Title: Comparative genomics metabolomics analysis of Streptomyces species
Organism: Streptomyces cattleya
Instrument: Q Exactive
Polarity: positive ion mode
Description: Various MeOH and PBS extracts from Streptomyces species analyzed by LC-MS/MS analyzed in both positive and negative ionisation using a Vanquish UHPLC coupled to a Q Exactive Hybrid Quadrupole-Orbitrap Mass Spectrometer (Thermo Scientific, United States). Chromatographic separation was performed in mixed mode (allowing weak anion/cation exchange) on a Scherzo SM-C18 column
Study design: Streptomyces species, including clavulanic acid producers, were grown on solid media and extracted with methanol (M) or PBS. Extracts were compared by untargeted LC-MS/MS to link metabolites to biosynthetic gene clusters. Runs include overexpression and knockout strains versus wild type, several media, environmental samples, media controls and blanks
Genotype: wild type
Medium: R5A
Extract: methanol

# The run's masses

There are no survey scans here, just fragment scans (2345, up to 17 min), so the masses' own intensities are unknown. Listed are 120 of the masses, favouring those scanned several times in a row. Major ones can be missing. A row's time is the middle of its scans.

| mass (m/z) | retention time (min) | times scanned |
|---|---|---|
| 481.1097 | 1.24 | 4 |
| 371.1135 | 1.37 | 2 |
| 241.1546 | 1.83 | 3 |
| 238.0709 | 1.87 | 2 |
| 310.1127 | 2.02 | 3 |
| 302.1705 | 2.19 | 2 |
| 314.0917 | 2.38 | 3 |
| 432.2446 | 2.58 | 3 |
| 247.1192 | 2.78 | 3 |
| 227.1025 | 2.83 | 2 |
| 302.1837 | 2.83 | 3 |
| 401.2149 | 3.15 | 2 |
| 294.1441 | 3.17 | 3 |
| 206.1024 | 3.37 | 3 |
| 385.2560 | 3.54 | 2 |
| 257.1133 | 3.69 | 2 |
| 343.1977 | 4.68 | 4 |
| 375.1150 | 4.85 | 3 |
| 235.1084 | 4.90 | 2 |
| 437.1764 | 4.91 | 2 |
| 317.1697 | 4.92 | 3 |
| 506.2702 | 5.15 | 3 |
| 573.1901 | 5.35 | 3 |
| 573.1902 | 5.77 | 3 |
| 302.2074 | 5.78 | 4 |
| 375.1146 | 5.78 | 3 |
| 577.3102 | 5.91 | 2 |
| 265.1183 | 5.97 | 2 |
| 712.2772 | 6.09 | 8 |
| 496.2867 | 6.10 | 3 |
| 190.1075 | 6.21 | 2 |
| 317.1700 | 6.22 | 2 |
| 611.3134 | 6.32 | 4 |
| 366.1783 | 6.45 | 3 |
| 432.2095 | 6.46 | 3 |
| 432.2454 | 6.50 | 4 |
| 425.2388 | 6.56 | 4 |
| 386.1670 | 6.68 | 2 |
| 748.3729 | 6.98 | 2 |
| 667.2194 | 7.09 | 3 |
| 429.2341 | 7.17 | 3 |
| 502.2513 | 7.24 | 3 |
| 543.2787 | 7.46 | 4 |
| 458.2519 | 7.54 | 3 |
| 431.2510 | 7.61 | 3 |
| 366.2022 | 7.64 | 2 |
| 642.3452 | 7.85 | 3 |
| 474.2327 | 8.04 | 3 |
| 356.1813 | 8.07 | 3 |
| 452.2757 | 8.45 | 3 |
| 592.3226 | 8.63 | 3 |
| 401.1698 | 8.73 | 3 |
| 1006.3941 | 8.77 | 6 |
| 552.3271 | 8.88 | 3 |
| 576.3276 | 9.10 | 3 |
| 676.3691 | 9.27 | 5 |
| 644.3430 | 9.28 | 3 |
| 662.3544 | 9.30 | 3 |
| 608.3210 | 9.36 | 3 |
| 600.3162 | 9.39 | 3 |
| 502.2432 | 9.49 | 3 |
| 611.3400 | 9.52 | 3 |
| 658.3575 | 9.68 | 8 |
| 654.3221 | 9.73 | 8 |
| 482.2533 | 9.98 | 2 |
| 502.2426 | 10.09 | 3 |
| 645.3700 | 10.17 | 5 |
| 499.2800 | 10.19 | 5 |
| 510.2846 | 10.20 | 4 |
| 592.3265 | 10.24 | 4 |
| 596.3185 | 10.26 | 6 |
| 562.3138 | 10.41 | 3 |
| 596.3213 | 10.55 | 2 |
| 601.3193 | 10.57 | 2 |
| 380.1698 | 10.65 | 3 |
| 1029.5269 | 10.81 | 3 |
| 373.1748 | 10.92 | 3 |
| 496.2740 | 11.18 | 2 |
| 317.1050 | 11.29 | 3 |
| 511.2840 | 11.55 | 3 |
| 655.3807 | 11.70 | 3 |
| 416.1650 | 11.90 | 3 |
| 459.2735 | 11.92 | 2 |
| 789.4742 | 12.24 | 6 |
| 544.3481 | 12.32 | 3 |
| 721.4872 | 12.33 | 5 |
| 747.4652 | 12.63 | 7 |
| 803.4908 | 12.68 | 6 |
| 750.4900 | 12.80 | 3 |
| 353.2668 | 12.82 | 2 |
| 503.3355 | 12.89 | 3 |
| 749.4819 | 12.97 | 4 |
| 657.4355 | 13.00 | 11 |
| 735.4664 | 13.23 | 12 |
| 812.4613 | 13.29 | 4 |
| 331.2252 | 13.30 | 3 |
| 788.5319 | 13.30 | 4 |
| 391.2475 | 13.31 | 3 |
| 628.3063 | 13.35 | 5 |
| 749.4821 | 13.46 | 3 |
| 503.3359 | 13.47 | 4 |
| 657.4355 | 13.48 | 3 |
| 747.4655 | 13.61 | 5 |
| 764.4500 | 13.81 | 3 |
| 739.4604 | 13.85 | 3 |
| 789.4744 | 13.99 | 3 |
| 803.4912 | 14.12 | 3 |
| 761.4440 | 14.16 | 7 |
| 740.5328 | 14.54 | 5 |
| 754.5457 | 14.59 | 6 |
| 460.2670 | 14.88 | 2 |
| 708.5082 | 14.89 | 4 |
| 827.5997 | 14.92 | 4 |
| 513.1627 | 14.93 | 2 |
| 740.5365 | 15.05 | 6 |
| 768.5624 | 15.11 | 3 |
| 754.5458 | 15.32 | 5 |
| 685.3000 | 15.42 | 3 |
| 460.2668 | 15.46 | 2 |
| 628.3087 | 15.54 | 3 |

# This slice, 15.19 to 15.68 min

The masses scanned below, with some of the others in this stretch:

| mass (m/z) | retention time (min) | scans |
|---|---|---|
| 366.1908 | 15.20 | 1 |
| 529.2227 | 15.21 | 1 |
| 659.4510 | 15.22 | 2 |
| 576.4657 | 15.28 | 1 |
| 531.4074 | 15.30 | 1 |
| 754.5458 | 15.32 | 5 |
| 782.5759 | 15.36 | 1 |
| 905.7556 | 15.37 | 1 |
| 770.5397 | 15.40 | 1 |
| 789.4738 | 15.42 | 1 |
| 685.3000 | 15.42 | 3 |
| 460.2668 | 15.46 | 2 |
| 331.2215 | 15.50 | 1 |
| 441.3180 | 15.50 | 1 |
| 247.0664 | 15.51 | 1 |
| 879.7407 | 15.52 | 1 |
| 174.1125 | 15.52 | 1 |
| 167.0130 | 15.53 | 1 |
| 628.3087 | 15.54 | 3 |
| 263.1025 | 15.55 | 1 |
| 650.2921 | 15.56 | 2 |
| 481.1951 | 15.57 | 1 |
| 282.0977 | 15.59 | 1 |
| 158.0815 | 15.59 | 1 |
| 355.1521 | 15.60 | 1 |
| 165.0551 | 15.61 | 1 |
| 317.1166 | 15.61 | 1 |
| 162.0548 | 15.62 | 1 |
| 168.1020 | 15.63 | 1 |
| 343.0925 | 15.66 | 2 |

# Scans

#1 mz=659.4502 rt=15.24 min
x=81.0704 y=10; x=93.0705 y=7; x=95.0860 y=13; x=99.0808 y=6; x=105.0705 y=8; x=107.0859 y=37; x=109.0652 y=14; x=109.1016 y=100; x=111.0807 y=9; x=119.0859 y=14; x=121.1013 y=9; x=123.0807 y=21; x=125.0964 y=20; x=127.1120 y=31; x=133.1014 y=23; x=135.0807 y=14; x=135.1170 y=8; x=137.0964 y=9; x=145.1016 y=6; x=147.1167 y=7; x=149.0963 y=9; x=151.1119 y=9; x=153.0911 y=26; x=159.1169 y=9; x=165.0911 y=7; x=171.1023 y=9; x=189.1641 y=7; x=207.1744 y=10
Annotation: C39H63O8+; most likely C39H62O8 as [M+H]+. No structure assigned.
Peaks:
- 81.0704 C6H9+
- 93.0705 C7H9+
- 95.0860 C7H11+
- 99.0808 C6H11O+
- 105.0705 C8H9+
- 107.0859 C8H11+
- 109.0652 C7H9O+
- 109.1016 C8H13+
- 111.0807 C7H11O+
- 119.0859 C9H11+
- 121.1013 C9H13+
- 123.0807 C8H11O+
- 125.0964 C8H13O+
- 127.1120 C8H15O+
- 133.1014 C10H13+
- 135.0807 C9H11O+
- 135.1170 C10H15+
- 137.0964 C9H13O+
- 145.1016 C11H13+
- 147.1167 C11H15+
- 149.0963 C10H13O+
- 151.1119 C10H15O+
- 153.0911 C9H13O2+
- 159.1169 C12H15+
- 165.0911 C10H13O2+
- 171.1023 C9H15O3+
- 189.1641 C14H21+
- 207.1744 C14H23O+
Candidates for C39H62O8 [M+H]+, with the chance of each:
- C=CC=CCCC1OC2CCC3(C)OC4C(O)CC5(C)OC(CCC=C(C)C(C)=CCO)C(C)CC5OC4CC3OC2CCC1(C)O, p=0.35
- other, p=0.65

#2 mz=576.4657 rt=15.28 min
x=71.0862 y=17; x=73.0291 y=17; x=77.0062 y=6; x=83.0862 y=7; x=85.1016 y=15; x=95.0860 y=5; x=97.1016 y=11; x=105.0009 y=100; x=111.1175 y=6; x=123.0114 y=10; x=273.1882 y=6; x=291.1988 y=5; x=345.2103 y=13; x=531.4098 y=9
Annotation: C32H66NO5S+; most likely C32H62O5S as [M+NH4]+. No structure assigned. Likely class: Carboxylic acids and derivatives.
Peaks:
- 71.0862 C5H11+
- 73.0291 C3H5O2+
- 77.0062 C2H5OS+
- 83.0862 C6H11+
- 85.1016 C6H13+
- 95.0860 C7H11+
- 97.1016 C7H13+
- 105.0009 C3H5O2S+
- 111.1175 C8H15+
- 123.0114 C3H7O3S+
- 273.1882 C15H29O2S+
- 531.4098 C30H59O5S+ (C2H7N lost)
Candidates for C32H62O5S [M+NH4]+, with the chance of each:
- CCCCCCCCCCCCCCOC(=O)CCS(=O)CCC(=O)OCCCCCCCCCCCC (in silico), p=0.20
- other, p=0.80

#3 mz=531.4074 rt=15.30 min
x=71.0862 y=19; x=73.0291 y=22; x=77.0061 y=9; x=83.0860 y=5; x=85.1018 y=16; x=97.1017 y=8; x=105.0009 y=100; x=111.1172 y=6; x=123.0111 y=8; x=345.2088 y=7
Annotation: [M+H]+ of C30H58O5S; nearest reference CCCCCCCCCCCCOC(=O)CCSCCC(=O)OCCCCCCC(O)CCCCC, or a close isomer. The spectrum does not place double bonds or branches.
Peaks:
- 71.0862 C5H11+
- 73.0291 C3H5O2+
- 77.0061 C2H5OS+
- 83.0860 C6H11+
- 85.1018 C6H13+
- 97.1017 C7H13+
- 105.0009 C3H5O2S+
- 111.1172 C8H15+
- 123.0111 C3H7O3S+

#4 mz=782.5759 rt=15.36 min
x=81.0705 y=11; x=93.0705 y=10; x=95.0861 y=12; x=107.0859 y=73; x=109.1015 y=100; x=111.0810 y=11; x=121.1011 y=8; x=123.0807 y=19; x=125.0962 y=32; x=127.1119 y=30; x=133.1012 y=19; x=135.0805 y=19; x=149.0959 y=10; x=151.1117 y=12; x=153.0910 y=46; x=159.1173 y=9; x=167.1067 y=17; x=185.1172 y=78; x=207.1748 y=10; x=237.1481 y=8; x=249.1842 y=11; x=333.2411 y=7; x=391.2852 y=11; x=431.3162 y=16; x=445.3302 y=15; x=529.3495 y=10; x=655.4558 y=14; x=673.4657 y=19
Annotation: Fragments with one fitting formula: 159.1173 C12H15+, 151.1117 C10H15O+, 149.0959 C10H13O+, 135.0805 C9H11O+, 133.1012 C10H13+, 127.1119 C8H15O+, 125.0962 C8H13O+, 123.0807 C8H11O+, 121.1011 C9H13+, 111.0810 C7H11O+, 109.1015 C8H13+, 107.0859 C8H11+, 95.0861 C7H11+, 93.0705 C7H9+, 81.0705 C6H9+.

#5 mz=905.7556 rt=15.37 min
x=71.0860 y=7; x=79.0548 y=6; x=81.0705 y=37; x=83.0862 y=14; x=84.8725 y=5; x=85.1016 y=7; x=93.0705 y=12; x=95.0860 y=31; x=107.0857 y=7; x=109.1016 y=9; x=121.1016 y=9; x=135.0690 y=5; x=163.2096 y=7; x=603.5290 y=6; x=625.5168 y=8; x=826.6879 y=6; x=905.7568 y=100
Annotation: Fragments with one fitting formula: 121.1016 C9H13+, 109.1016 C8H13+, 107.0857 C8H11+, 95.0860 C7H11+, 93.0705 C7H9+, 85.1016 C6H13+, 83.0862 C6H11+, 81.0705 C6H9+, 79.0548 C6H7+, 71.0860 C5H11+.

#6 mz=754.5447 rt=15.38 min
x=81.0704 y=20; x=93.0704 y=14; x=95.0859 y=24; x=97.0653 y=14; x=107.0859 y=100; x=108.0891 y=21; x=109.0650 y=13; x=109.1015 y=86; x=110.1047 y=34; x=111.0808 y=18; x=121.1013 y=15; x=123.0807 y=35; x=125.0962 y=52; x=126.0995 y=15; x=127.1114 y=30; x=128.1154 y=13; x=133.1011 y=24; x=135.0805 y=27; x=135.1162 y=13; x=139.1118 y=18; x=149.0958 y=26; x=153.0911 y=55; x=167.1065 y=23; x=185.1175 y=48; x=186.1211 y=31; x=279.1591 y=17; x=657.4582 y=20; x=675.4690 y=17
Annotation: C42H76NO10+; most likely C42H72O10 as [M+NH4]+. No structure assigned.
Peaks:
- 81.0704 C6H9+
- 93.0704 C7H9+
- 95.0859 C7H11+
- 97.0653 C6H9O+
- 107.0859 C8H11+
- 109.0650 C7H9O+
- 109.1015 C8H13+
- 111.0808 C7H11O+
- 121.1013 C9H13+
- 123.0807 C8H11O+
- 125.0962 C8H13O+
- 127.1114 C8H15O+
- 133.1011 C10H13+
- 135.0805 C9H11O+
- 135.1162 C10H15+
- 139.1118 C9H15O+
- 149.0958 C10H13O+
- 153.0911 C9H13O2+
- 167.1065 C10H15O2+
- 185.1175 C10H17O3+
- 279.1591 C16H23O4+
- 657.4582 C36H65O10+ (C6H11N lost)

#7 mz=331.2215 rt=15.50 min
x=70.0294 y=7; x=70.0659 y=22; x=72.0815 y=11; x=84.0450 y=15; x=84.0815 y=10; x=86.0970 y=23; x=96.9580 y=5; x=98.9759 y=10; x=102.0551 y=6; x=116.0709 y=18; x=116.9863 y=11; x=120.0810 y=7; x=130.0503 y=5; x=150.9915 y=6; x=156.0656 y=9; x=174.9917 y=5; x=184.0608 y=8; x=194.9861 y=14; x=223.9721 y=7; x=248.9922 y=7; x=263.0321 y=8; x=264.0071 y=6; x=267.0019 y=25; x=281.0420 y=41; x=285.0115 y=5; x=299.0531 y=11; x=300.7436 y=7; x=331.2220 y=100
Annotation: Fragments with one fitting formula: 156.0656 C7H10NO3+, 130.0503 C5H8NO3+, 120.0810 C8H10N+, 116.0709 C5H10NO2+, 102.0551 C4H8NO2+, 86.0970 C5H12N+, 84.0450 C4H6NO+. Possible markers: 120.0810 (phenylalanine immonium), 86.0970 (leucine or isoleucine immonium), 84.0450 (glutamate or glutamine fragment).

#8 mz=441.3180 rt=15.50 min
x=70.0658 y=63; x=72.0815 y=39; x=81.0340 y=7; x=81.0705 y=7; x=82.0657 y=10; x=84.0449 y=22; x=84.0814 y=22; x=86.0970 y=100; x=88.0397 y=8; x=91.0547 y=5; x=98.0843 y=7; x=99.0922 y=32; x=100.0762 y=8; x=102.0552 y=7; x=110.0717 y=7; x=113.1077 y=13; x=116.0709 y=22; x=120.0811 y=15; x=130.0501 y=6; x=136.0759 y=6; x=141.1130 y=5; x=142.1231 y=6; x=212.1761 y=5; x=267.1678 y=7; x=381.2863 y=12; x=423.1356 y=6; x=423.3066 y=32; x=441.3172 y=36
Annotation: Likely Leupeptin Pr-LL, CCC(=O)NC(CC(C)C)C(=O)NC(CC(C)C)C(=O)NC(C=O)CCCNC(=N)N or a close isomer (C21H40N6O4, [M+H]+). Likely class: Carboxylic acids and derivatives.
Peaks:
- 70.0658 C4H8N+
- 72.0815 C4H10N+
- 81.0340 C5H5O+
- 81.0705 C6H9+
- 82.0657 C5H8N+
- 84.0449 C4H6NO+
- 84.0814 C5H10N+
- 86.0970 C5H12N+
- 88.0397 C3H6NO2+
- 91.0547 C7H7+
- 99.0922 C5H11N2+
- 100.0762 C5H10NO+
- 102.0552 C4H8NO2+
- 110.0717 C5H8N3+
- 113.1077 C6H13N2+
- 116.0709 C5H10NO2+
- 120.0811 C8H10N+
- 130.0501 C5H8NO3+
- 136.0759 C8H10NO+
- 141.1130 C6H13N4+
- 142.1231 C8H16NO+
- 212.1761 C11H22N3O+
- 381.2863 C20H37N4O3+ (CH4N2O lost)
- 441.3172 C21H41N6O4+ (precursor)

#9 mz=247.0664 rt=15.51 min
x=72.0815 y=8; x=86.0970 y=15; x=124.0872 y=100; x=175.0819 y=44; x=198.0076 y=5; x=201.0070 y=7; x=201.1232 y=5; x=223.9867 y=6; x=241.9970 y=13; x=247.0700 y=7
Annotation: Unknown.

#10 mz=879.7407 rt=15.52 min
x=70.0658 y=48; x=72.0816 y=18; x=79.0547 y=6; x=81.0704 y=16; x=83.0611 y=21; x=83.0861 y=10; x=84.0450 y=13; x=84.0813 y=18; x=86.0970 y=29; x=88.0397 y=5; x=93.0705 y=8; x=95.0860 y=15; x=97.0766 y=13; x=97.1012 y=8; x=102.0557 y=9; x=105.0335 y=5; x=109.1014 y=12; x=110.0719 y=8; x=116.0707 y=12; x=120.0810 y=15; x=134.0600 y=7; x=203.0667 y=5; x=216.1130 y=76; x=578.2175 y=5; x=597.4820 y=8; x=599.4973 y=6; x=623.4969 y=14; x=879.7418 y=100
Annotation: Fragments with one fitting formula: 120.0810 C8H10N+, 116.0707 C5H10NO2+, 110.0719 C5H8N3+, 109.1014 C8H13+, 97.1012 C7H13+, 97.0766 C5H9N2+, 95.0860 C7H11+, 93.0705 C7H9+, 88.0397 C3H6NO2+, 86.0970 C5H12N+, 84.0813 C5H10N+, 84.0450 C4H6NO+, 83.0861 C6H11+, 81.0704 C6H9+, 79.0547 C6H7+. Possible markers: 120.0810 (phenylalanine immonium), 86.0970 (leucine or isoleucine immonium), 84.0813 (lysine or pipecolate immonium).

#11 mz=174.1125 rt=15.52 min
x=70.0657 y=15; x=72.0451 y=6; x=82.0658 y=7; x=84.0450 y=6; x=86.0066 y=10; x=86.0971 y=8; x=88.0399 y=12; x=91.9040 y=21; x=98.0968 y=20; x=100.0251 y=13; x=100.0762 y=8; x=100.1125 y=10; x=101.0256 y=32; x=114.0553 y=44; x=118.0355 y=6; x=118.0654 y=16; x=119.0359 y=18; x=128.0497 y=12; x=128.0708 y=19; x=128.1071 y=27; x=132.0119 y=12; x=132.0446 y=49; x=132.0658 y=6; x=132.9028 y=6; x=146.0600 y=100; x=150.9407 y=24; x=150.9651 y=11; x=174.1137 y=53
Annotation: C8H16NO3+; most likely C8H15NO3 as [M+H]+. No structure assigned.

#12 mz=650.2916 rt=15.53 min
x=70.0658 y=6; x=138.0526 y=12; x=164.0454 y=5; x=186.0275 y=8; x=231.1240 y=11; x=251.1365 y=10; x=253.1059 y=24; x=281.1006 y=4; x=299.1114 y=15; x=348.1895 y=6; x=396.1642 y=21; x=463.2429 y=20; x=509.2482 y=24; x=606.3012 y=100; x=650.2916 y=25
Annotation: C30H41N7NaO8+; most likely C30H41N7O8 as [M+Na]+. No structure assigned. Another ion of the same compound would help confirm this.
Peaks:
- 70.0658 C4H8N+
- 164.0454 C7H6N3O2+
- 186.0275 C7H5N3NaO2+
- 251.1365 C11H20N2NaO3+
- 348.1895 C16H27N3NaO4+
- 509.2482 C24H34N6NaO5+
- 606.3012 C29H41N7NaO6+ (CO2 lost)
- 650.2916 C30H41N7NaO8+ (precursor)

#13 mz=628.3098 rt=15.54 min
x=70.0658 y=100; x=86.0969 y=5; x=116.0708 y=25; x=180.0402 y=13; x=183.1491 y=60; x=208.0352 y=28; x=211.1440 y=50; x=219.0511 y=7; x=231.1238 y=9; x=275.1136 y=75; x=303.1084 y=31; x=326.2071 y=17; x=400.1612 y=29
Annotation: Appears at about the same time as scan 12, and together they fit one molecule, C30H41N7O8, as [M+Na]+ there and [M+H]+ here. The ion is then C30H42N7O8+.
Peaks:
- 70.0658 C4H8N+
- 86.0969 C5H12N+
- 116.0708 C5H10NO2+
- 180.0402 C7H6N3O3+
- 183.1491 C10H19N2O+
- 208.0352 C8H6N3O4+
- 211.1440 C11H19N2O2+
- 400.1612 C19H22N5O5+

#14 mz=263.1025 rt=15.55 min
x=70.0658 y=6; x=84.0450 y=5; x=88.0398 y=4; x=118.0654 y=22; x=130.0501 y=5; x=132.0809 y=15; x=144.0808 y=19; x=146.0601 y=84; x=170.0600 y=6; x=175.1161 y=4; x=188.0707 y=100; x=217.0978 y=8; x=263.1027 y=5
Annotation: C13H15N2O4+; most likely C13H14N2O4 as [M+H]+. No structure assigned.
Peaks:
- 70.0658 C4H8N+
- 84.0450 C4H6NO+
- 88.0398 C3H6NO2+
- 118.0654 C8H8N+
- 130.0501 C5H8NO3+
- 132.0809 C9H10N+
- 144.0808 C10H10N+
- 146.0601 C9H8NO+
- 170.0600 C11H8NO+ (C2H7NO3 lost)
- 188.0707 C11H10NO2+ (C2H5NO2 lost)
- 217.0978 C12H13N2O2+ (CH2O2 lost)
- 263.1027 C13H15N2O4+ (precursor)

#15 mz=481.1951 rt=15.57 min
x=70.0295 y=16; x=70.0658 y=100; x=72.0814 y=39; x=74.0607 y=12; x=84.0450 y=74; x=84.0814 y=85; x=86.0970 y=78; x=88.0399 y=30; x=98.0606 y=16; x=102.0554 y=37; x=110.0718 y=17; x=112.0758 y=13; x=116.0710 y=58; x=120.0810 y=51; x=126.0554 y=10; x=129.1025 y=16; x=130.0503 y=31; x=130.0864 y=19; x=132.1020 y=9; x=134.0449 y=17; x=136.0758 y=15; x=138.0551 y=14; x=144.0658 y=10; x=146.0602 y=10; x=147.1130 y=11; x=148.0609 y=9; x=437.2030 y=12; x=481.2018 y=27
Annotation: Fragments with one fitting formula: 148.0609 C5H10NO4+, 147.1130 C6H15N2O2+, 144.0658 C6H10NO3+, 138.0551 C7H8NO2+, 136.0758 C8H10NO+, 132.1020 C6H14NO2+, 130.0864 C6H12NO2+, 130.0503 C5H8NO3+, 129.1025 C6H13N2O+, 126.0554 C6H8NO2+, 120.0810 C8H10N+, 116.0710 C5H10NO2+, 112.0758 C6H10NO+, 110.0718 C5H8N3+, 102.0554 C4H8NO2+, 98.0606 C5H8NO+, 88.0399 C3H6NO2+, 86.0970 C5H12N+, 84.0814 C5H10N+, 84.0450 C4H6NO+. Possible markers: 136.0758 (tyrosine immonium), 120.0810 (phenylalanine immonium), 110.0718 (histidine immonium).

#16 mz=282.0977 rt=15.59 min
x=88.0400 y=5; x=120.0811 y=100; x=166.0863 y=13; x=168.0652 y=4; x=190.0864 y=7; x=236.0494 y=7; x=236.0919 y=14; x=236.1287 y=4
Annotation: C13H16NO6+; most likely C13H15NO6 as [M+H]+. No structure assigned.
Peaks:
- 88.0400 C3H6NO2+
- 120.0811 C8H10N+
- 166.0863 C9H12NO2+
- 168.0652 C8H10NO3+
- 190.0864 C11H12NO2+ (C2H4O4 lost)
- 236.0919 C12H14NO4+ (CH2O2 lost)
Candidates for C13H15NO6 [M+H]+, with the chance of each:
- O=C(CC(O)C(=O)O)NC(Cc1ccccc1)C(=O)O (in silico), p=0.18
- O=C(O)CC(O)C(=O)NC(Cc1ccccc1)C(=O)O (in silico), p=0.05
- other, p=0.77

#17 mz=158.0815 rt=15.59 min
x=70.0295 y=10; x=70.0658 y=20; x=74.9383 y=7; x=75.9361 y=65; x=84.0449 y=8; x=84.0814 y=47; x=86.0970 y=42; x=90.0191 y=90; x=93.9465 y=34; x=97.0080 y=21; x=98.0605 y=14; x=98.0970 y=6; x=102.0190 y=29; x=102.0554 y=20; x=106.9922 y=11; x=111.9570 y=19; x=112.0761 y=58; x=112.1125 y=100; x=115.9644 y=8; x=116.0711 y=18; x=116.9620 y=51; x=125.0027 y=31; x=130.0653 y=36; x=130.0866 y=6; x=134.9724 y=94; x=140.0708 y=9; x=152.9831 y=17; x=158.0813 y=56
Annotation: C7H12NO3+; most likely C7H11NO3 as [M+H]+. No structure assigned.

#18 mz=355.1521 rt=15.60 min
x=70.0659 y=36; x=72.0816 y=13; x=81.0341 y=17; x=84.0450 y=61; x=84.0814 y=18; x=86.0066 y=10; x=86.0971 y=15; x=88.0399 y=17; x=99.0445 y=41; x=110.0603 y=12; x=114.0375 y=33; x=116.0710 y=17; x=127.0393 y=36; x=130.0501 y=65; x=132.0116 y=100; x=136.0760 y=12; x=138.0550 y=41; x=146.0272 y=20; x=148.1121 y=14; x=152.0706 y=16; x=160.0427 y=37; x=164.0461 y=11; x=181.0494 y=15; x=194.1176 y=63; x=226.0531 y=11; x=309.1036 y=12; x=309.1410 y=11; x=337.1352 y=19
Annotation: Fragments with one fitting formula: 152.0706 C8H10NO2+, 148.1121 C10H14N+, 138.0550 C7H8NO2+, 136.0760 C8H10NO+, 130.0501 C5H8NO3+, 127.0393 C6H7O3+, 116.0710 C5H10NO2+, 110.0603 C6H8NO+, 99.0445 C5H7O2+, 88.0399 C3H6NO2+, 84.0814 C5H10N+, 84.0450 C4H6NO+. Possible markers: 84.0814 (lysine or pipecolate immonium), 84.0450 (glutamate or glutamine fragment).

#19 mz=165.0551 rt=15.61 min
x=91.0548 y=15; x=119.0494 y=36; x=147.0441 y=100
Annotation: The ion is C9H9O3+.
Peaks:
- 91.0548 C7H7+ (C2H2O3 lost)
- 119.0494 C8H7O+ (CH2O2 lost)
- 147.0441 C9H7O2+ (H2O lost)

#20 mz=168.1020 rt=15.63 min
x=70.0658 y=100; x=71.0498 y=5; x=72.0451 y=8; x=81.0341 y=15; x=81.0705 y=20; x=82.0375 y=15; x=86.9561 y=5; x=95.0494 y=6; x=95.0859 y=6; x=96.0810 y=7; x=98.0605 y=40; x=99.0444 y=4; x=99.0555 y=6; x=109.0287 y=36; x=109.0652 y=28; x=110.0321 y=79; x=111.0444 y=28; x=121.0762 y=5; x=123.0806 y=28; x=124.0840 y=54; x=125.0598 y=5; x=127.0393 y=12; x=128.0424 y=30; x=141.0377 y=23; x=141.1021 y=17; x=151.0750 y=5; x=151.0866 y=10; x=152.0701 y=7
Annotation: C9H14NO2+; most likely C9H13NO2 as [M+H]+. No structure assigned.
Peaks:
- 70.0658 C4H8N+ (C5H6O2 lost)
- 71.0498 C4H7O+ (C5H7NO lost)
- 72.0451 C3H6NO+ (C6H8O lost)
- 81.0341 C5H5O+ (C4H9NO lost)
- 81.0705 C6H9+ (C3H5NO2 lost)
- 95.0494 C6H7O+ (C3H7NO lost)
- 95.0859 C7H11+ (C2H3NO2 lost)
- 96.0810 C6H10N+ (C3H4O2 lost)
- 98.0605 C5H8NO+ (C4H6O lost)
- 99.0444 C5H7O2+ (C4H7N lost)
- 109.0287 C6H5O2+ (C3H9N lost)
- 109.0652 C7H9O+ (C2H5NO lost)
- 111.0444 C6H7O2+ (C3H7N lost)
- 123.0806 C8H11O+ (CH3NO lost)
- 125.0598 C7H9O2+ (C2H5N lost)
- 151.0750 C9H11O2+ (NH3 lost)
- 152.0701 C8H10NO2+ (CH4 lost)

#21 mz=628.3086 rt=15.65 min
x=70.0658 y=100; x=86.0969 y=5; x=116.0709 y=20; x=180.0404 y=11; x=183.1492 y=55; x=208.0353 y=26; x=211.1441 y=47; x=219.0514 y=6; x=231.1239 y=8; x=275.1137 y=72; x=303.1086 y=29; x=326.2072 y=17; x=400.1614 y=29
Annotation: Elutes with scan 12, and the two masses fit one molecule, C30H41N7O8, as [M+Na]+ there and [M+H]+ here. So this ion is probably C30H42N7O8+.
Peaks:
- 70.0658 C4H8N+
- 86.0969 C5H12N+
- 116.0709 C5H10NO2+
- 180.0404 C7H6N3O3+
- 183.1492 C10H19N2O+
- 208.0353 C8H6N3O4+
- 211.1441 C11H19N2O2+
- 219.0514 C9H7N4O3+
- 326.2072 C16H28N3O4+
- 400.1614 C19H22N5O5+

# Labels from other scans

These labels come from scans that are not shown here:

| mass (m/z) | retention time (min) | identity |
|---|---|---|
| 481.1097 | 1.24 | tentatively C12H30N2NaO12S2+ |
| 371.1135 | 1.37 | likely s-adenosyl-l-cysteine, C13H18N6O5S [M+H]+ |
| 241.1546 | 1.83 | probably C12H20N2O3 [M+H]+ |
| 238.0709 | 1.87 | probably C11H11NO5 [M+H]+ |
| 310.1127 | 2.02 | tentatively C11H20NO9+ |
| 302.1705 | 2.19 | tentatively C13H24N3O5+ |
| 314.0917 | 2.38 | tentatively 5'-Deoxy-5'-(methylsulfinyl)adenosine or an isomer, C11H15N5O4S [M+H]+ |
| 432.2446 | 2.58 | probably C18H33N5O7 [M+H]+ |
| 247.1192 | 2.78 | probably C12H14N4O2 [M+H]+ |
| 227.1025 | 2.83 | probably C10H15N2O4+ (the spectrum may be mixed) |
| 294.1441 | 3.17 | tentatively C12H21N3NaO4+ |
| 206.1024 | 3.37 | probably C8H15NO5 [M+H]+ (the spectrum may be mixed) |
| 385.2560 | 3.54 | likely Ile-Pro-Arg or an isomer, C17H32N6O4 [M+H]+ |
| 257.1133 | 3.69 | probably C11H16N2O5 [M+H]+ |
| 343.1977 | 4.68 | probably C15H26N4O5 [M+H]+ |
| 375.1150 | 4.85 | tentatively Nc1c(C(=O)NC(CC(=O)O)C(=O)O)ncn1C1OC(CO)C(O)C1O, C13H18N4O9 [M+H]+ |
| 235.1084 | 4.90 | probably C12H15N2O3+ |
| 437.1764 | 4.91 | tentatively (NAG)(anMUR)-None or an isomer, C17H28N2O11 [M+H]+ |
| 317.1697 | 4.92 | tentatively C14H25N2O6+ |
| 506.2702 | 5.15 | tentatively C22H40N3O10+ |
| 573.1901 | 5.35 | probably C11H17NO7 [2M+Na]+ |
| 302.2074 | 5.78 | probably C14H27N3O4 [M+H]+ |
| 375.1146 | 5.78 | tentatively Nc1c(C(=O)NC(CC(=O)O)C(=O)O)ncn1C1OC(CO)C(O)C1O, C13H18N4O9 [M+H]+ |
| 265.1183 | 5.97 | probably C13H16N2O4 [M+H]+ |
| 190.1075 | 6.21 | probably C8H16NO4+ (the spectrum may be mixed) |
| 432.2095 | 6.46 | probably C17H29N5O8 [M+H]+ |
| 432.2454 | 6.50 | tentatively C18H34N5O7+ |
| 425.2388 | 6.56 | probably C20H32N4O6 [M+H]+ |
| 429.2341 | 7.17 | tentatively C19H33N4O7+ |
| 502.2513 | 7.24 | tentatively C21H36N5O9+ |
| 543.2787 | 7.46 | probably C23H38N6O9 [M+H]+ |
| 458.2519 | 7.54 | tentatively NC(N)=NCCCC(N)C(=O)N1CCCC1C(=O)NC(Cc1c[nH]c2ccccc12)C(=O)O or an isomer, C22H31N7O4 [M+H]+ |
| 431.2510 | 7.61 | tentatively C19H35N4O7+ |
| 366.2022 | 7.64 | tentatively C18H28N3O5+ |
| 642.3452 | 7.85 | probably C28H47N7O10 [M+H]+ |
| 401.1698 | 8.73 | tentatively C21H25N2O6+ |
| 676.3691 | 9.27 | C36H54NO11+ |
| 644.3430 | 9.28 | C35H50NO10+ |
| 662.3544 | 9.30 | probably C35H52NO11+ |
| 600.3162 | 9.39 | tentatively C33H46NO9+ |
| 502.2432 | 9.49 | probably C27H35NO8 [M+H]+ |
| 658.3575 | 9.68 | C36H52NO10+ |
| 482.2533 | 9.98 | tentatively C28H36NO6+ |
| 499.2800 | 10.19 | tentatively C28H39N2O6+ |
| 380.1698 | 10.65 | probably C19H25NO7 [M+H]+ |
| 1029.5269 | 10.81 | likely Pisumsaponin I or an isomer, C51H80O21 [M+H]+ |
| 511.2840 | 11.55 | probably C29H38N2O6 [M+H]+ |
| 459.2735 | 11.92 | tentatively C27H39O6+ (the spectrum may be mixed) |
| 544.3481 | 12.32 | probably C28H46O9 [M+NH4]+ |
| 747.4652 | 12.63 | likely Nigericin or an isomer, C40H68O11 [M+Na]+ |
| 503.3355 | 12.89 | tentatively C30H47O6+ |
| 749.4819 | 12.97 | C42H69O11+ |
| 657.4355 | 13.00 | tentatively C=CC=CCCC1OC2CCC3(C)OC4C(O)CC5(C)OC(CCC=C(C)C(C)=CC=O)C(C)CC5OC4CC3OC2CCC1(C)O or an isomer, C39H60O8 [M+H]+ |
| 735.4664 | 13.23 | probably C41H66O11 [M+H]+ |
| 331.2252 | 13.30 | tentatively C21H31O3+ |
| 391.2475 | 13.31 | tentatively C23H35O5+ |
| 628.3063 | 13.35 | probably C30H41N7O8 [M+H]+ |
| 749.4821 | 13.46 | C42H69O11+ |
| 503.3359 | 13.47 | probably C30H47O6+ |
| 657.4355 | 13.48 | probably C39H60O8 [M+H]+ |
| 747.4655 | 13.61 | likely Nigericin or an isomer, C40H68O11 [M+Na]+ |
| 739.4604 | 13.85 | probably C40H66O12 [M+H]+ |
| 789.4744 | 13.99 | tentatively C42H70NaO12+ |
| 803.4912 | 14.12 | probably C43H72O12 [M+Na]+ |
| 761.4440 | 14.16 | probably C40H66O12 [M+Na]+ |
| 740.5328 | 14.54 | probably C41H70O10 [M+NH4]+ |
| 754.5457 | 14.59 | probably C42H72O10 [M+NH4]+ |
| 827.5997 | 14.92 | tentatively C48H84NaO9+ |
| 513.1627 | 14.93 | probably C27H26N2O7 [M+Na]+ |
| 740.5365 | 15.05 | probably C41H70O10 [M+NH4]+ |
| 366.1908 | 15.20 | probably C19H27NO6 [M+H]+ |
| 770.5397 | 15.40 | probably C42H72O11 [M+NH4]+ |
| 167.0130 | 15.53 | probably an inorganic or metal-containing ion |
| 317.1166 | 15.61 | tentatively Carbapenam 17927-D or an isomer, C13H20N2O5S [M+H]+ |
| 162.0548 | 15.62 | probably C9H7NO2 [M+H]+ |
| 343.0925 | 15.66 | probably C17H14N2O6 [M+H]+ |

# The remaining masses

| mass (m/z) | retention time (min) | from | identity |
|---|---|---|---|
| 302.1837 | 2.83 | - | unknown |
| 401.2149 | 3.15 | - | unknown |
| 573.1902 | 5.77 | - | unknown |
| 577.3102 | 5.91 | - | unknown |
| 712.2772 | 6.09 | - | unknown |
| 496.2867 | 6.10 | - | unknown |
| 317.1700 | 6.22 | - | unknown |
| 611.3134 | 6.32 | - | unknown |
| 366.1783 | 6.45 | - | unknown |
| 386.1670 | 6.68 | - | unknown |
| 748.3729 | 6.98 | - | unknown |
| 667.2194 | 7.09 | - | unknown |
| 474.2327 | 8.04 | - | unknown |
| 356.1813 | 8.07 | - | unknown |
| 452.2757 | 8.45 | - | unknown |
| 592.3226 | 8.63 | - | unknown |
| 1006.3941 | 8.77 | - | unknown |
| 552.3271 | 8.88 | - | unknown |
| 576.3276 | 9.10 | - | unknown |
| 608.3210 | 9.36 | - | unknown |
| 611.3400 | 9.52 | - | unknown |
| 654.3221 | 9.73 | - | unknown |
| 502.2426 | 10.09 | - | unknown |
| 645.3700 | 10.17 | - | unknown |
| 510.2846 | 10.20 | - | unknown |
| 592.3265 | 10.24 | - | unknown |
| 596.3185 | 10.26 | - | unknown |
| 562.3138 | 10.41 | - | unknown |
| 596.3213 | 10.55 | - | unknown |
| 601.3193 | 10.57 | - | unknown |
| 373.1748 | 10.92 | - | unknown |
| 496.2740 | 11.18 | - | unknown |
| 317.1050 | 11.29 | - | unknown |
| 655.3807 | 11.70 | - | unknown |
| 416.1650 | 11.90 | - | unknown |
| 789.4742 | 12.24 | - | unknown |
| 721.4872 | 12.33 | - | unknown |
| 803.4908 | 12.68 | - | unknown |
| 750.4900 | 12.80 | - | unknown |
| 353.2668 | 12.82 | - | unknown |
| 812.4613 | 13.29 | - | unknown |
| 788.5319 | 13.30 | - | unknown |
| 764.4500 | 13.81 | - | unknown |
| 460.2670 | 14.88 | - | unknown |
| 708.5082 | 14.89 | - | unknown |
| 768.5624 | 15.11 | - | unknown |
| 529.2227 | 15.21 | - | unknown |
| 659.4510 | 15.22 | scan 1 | probably C39H62O8 [M+H]+ |
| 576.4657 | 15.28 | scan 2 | probably C32H62O5S [M+NH4]+ |
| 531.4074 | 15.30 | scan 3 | tentatively CCCCCCCCCCCCOC(=O)CCSCCC(=O)OCCCCCCC(O)CCCCC or an isomer, C30H58O5S [M+H]+, usually a lab contaminant |
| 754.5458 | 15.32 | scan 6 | probably C42H72O10 [M+NH4]+ |
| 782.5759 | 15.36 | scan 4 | unknown |
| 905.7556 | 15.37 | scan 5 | unknown |
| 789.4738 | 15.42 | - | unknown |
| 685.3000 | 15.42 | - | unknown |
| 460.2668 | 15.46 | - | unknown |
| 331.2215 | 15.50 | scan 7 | unknown |
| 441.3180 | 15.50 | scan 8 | likely Leupeptin Pr-LL or an isomer, C21H40N6O4 [M+H]+, usually a lab contaminant |
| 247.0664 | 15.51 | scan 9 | unknown |
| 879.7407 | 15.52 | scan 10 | unknown |
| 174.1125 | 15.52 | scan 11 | probably C8H15NO3 [M+H]+ |
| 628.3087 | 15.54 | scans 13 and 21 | probably C30H41N7O8 [M+H]+ |
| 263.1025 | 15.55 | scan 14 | probably C13H14N2O4 [M+H]+ |
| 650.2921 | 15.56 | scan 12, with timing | probably [M+Na]+ of the molecule that gives 628.3087 (C30H41N7O8) |
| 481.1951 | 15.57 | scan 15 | unknown |
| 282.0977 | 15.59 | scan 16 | probably C13H15NO6 [M+H]+ |
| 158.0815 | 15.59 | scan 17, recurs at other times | probably C7H11NO3 [M+H]+ (perhaps background, or a peak's tail) |
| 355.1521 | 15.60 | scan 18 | unknown |
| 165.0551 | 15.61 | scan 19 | C9H9O3+ |
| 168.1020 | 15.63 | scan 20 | probably C9H13NO2 [M+H]+ |

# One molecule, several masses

- At 15.54 min, 2 masses probably come from one molecule, C30H41N7O8: 628.3087 [M+H]+ and 650.2921 [M+Na]+.